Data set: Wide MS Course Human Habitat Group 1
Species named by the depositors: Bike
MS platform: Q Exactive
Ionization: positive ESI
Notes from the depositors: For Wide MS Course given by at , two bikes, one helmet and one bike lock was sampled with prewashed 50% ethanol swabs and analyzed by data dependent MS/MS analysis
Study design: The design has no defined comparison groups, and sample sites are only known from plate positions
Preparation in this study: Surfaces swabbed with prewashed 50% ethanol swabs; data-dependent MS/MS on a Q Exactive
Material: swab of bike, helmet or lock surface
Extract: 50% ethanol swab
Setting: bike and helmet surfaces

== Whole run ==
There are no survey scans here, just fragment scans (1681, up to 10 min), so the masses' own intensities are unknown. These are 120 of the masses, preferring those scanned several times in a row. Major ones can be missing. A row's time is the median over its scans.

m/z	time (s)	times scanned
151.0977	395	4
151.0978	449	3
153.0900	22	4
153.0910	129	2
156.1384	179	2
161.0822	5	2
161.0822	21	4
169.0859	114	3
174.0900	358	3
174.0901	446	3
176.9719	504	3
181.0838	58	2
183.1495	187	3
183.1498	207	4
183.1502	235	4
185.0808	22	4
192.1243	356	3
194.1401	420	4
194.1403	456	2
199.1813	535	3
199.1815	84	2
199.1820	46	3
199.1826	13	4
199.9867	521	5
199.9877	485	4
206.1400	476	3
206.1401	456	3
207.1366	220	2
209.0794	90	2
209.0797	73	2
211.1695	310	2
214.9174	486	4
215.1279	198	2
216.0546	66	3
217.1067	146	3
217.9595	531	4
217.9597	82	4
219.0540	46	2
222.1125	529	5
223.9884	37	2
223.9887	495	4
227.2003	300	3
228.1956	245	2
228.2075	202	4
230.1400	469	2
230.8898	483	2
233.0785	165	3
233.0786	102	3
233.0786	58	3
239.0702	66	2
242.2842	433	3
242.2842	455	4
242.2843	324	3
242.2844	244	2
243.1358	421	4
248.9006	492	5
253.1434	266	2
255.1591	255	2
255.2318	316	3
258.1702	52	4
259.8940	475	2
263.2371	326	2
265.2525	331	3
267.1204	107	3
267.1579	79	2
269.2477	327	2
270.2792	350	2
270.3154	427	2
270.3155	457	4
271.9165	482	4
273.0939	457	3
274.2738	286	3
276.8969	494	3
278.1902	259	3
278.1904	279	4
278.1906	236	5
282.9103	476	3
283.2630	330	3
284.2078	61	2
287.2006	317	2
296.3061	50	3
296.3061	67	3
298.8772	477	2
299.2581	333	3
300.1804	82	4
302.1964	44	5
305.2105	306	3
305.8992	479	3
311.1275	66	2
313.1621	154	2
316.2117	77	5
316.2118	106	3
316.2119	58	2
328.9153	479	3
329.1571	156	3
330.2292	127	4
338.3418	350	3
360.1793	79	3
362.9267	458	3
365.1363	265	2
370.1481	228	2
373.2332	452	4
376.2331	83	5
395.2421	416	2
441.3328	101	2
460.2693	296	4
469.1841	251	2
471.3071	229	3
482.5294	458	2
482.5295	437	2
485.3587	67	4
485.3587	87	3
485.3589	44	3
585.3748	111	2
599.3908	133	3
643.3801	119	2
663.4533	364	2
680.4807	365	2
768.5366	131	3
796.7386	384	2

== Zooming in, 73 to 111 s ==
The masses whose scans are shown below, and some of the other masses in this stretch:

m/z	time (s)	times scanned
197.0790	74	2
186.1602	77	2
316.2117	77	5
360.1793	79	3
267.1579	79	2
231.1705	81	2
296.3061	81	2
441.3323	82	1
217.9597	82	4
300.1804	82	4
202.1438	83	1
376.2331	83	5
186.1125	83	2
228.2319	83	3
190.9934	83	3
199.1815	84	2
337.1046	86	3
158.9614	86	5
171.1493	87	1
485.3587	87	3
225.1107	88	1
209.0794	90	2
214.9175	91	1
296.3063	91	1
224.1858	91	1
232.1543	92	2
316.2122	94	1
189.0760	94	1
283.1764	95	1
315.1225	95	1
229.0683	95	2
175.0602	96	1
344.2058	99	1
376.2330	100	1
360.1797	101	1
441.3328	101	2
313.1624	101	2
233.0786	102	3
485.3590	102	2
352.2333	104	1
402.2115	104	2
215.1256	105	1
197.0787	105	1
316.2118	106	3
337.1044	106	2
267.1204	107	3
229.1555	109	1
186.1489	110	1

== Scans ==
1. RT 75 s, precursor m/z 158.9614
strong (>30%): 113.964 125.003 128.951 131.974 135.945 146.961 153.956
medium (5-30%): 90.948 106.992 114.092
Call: Reads as salt cluster ion.

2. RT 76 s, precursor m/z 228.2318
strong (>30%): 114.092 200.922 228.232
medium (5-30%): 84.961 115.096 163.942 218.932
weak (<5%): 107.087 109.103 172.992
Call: Reads as inorganic or metal-containing ion. This scan alone may not settle the call.

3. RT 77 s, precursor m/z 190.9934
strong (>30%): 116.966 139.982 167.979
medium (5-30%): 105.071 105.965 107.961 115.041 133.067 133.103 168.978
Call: Reads as inorganic or metal-containing ion.

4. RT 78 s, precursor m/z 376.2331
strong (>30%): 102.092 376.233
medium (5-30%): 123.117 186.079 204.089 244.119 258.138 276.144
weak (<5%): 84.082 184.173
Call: Fragments with one fitting formula: 123.117 C9H15+, 102.092 C5H12NO+. No confident formula. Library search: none.

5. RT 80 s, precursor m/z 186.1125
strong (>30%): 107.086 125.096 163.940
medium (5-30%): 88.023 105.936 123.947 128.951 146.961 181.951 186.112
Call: Tentative composition C9H16NO3+. Much of the strong signal is not assigned to this ion.

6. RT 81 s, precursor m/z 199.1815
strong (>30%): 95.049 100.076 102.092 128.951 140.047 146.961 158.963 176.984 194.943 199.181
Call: Fragments with one fitting formula: 102.092 C5H12NO+, 100.076 C5H10NO+. No confident formula. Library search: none.

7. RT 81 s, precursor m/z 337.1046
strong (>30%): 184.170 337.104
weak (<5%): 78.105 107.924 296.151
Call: Tentative composition C18H18NaO5+.

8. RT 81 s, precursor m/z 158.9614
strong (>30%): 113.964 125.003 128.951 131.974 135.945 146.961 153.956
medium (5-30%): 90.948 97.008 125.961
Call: Reads as salt cluster ion.

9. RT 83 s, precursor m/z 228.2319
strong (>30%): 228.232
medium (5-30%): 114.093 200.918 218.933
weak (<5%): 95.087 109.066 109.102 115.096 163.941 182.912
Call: Reads as inorganic or metal-containing ion. This scan alone may not settle the call.

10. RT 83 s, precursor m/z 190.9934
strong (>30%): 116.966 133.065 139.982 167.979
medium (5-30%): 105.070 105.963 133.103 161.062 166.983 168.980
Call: Reads as inorganic or metal-containing ion.

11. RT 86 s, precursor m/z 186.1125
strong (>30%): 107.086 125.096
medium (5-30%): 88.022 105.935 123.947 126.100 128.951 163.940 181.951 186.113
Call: Peaks explained: 125.096 C8H13O+, 107.086 C8H11+. Tentative composition C9H16NO3+.

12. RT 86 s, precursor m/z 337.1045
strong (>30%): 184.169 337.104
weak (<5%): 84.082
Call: The ion is C18H18NaO5+. Another ion of the same compound would help confirm this.

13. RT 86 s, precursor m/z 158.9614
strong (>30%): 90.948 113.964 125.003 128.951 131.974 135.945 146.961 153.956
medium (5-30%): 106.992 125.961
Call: Reads as salt cluster ion.

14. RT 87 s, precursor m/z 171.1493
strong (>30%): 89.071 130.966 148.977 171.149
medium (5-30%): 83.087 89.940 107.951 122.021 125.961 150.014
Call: Tentative composition C9H19N2O+. Much of the strong signal is not assigned to this ion.

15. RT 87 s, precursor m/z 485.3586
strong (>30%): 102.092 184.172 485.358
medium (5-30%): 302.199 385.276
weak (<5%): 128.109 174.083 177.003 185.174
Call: C26H49N2O6+; most likely C26H48N2O6 as [M+H]+. No structure assigned. This scan alone may not settle the call.
Possible structures for C26H48N2O6 [M+H]+ (probability):
  CC1(C)CC(OC(=O)CCC(=O)OC2CC(C)(C)N(CCO)C(C)(C)C2)CC(C)(C)N1CCO 0.44
  CCON1C(C)(C)CC(OC(=O)CCC(=O)OC2CC(C)(C)N(OCC)C(C)(C)C2)CC1(C)C 0.05
  something else 0.51

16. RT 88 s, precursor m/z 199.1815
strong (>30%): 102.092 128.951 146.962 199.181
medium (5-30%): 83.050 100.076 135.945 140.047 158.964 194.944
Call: Tentative composition C11H23N2O+. The call may need more than this one scan. Much of the strong signal is not assigned to this ion.

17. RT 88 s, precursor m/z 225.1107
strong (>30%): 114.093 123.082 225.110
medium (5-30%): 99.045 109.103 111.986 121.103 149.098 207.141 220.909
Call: Tentative composition C10H18NaO4+. This scan alone may not settle the call. Much of the strong signal is not assigned to this ion.

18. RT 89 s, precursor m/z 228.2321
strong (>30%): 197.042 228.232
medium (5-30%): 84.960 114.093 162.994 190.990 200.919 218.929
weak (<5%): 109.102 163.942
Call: Reads as inorganic or metal-containing ion. This scan alone may not settle the call.

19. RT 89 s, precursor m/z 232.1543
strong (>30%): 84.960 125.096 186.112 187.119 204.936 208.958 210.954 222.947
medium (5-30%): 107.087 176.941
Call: Mass differences fit C2H6O to 186.112. Assigned ions: 186.112 C9H16NO3+, 125.096 C8H13O+. Tentative composition C11H22NO4+. Much of the strong signal is not assigned to this ion.

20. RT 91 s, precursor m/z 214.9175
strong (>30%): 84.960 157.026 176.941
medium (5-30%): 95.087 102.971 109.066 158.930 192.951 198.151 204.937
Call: Reads as inorganic or metal-containing ion.

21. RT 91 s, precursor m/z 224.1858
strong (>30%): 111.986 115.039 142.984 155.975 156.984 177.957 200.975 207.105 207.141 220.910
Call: Tentative composition C10H26NO4+. The call may need more than this one scan. Much of the strong signal is not assigned to this ion.

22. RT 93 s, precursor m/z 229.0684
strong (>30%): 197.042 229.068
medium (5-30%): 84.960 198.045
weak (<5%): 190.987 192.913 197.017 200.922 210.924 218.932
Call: Mass differences fit CH4O to 197.042. Tentative composition C8H14NaO6+. This scan alone may not settle the call.

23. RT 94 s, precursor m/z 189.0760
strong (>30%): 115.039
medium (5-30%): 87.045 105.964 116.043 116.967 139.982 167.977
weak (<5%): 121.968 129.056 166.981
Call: Assigned product ions: 115.039 C5H7O3+, 87.045 C4H7O2+. C8H13O5+; most likely C8H12O5 as [M+H]+. No structure assigned.

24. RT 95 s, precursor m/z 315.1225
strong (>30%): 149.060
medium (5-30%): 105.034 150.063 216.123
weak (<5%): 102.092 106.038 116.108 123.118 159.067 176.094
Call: Likely Diethylene glycol dibenzoate, O=C(OCCOCCOC(=O)c1ccccc1)c1ccccc1 or a close isomer (C18H18O5, [M+H]+).
Possible structures for C18H18O5 [M+H]+ (probability):
  Diethylene glycol dibenzoate, O=C(OCCOCCOC(=O)c1ccccc1)c1ccccc1 0.42
  something else 0.58

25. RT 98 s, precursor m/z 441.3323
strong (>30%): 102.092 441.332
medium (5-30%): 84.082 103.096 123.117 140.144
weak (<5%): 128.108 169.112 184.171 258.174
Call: Fragments: 140.144 C9H18N+, 123.117 C9H15+, 102.092 C5H12NO+. C24H45N2O5+; most likely C24H44N2O5 as [M+H]+. No structure assigned.
Possible structures for C24H44N2O5 [M+H]+ (probability):
  CC1(C)CC(OC(=O)CCC(=O)OC2CC(C)(C)N(CCO)C(C)(C)C2)CC(C)(C)N1 (in silico) 0.16
  something else 0.84

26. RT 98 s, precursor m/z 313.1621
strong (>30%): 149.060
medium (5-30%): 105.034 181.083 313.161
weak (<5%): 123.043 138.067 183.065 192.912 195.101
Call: Tentative formulas, best first: C14H26NaO6+ 0.11. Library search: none.

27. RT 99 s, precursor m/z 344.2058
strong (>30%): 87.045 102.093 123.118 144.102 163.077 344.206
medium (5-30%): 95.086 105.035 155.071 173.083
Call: Fragments with one fitting formula: 155.071 C8H11O3+, 95.086 C7H11+. No confident formula. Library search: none.

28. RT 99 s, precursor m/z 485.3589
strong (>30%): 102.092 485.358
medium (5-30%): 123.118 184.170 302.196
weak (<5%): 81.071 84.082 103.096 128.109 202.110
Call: Fragment formulas: 184.170 C11H22NO+, 102.092 C5H12NO+. [M+H]+ of C26H48N2O6, probably CC1(C)CC(OC(=O)CCC(=O)OC2CC(C)(C)N(CCO)C(C)(C)C2)CC(C)(C)N1CCO. Likely class: Piperidines.
Possible structures for C26H48N2O6 [M+H]+ (probability):
  CC1(C)CC(OC(=O)CCC(=O)OC2CC(C)(C)N(CCO)C(C)(C)C2)CC(C)(C)N1CCO 0.72
  CCON1C(C)(C)CC(OC(=O)CCC(=O)OC2CC(C)(C)N(OCC)C(C)(C)C2)CC1(C)C 0.04
  something else 0.24

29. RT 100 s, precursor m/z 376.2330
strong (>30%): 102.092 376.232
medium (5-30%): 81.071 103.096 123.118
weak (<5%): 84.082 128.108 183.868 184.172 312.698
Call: Fragments with one fitting formula: 102.092 C5H12NO+. Tentative formulas, best first: C18H34NO7+ 0.27. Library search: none.

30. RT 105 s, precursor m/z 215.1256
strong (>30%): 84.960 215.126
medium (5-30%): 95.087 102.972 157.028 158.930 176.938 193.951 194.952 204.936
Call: Tentative composition C9H20NaO4+. Another ion of the same compound would help confirm this. Much of the strong signal is not assigned to this ion.

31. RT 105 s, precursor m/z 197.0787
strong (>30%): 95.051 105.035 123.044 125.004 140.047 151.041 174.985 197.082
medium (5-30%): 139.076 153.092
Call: The ion is C10H13O4+.

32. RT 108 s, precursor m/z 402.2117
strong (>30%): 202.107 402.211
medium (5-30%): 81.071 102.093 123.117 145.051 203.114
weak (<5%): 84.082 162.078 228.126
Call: C19H32NO8+; most likely C19H31NO8 as [M+H]+. No structure assigned. This scan alone may not settle the call.
Possible structures for C19H31NO8 [M+H]+ (probability):
  CC1(C)CC(OC(=O)CCC(=O)O)CC(C)(C)N1CCOC(=O)CCC(=O)O (in silico) 0.17
  something else 0.83

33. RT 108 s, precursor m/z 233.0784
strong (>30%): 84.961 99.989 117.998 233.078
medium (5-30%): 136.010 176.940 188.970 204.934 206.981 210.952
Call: The ion is C11H14NaO4+. Another ion of the same compound would help confirm this. Much of the strong signal is not assigned to this ion.

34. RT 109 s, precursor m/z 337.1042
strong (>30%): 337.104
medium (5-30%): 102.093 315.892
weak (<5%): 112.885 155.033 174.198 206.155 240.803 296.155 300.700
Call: The ion is C18H18NaO5+. Another ion of the same compound would help confirm this.

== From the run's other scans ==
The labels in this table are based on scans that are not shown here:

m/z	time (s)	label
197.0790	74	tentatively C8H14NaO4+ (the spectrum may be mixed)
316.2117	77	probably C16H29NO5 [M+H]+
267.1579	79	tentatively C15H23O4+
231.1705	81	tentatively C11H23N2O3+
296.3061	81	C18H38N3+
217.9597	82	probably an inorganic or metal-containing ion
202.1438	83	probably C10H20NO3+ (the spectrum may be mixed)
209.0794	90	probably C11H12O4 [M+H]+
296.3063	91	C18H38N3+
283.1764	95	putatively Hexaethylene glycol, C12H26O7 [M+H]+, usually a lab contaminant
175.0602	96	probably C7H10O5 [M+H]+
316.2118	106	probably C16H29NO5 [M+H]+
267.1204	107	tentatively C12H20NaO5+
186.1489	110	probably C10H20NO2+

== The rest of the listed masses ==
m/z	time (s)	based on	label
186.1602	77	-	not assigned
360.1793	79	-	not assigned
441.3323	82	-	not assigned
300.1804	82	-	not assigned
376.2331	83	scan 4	not assigned
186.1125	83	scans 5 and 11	tentatively C9H16NO3+ (the spectrum may be mixed)
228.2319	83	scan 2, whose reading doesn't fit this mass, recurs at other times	not assigned (perhaps background, or a peak's tail)
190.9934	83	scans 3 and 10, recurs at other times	probably an inorganic or metal-containing ion (perhaps background, or a peak's tail)
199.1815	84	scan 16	tentatively C11H23N2O+ (the spectrum may be mixed)
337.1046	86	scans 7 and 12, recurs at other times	tentatively C18H18NaO5+ (perhaps background, or a peak's tail)
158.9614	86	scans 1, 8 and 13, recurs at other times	probably a salt cluster ion (perhaps background, or a peak's tail)
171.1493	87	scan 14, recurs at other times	tentatively C9H19N2O+ (the spectrum may be mixed) (perhaps background, or a peak's tail)
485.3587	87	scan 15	probably C26H48N2O6 [M+H]+
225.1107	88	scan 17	tentatively C10H18NaO4+ (the spectrum may be mixed)
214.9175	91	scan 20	probably an inorganic or metal-containing ion
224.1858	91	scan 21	tentatively C10H26NO4+ (the spectrum may be mixed)
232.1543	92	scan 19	tentatively C11H22NO4+ (the spectrum may be mixed)
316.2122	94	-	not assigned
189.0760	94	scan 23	probably C8H12O5 [M+H]+
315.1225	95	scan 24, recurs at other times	likely Diethylene glycol dibenzoate or an isomer, C18H18O5 [M+H]+, usually a lab contaminant (perhaps background, or a peak's tail)
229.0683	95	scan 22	tentatively C8H14NaO6+
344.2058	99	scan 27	not assigned
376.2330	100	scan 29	not assigned
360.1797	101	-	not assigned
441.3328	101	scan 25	probably C24H44N2O5 [M+H]+
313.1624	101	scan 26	not assigned
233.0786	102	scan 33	probably C11H14NaO4+ (the spectrum may be mixed)
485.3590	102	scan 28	likely CC1(C)CC(OC(=O)CCC(=O)OC2CC(C)(C)N(CCO)C(C)(C)C2)CC(C)(C)N1CCO, C26H48N2O6 [M+H]+, usually a lab contaminant
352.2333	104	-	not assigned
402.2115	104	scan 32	probably C19H31NO8 [M+H]+
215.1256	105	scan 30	tentatively C9H20NaO4+ (the spectrum may be mixed)
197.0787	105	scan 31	probably C10H13O4+
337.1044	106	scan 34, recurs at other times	probably C18H18NaO5+ (perhaps background, or a peak's tail)
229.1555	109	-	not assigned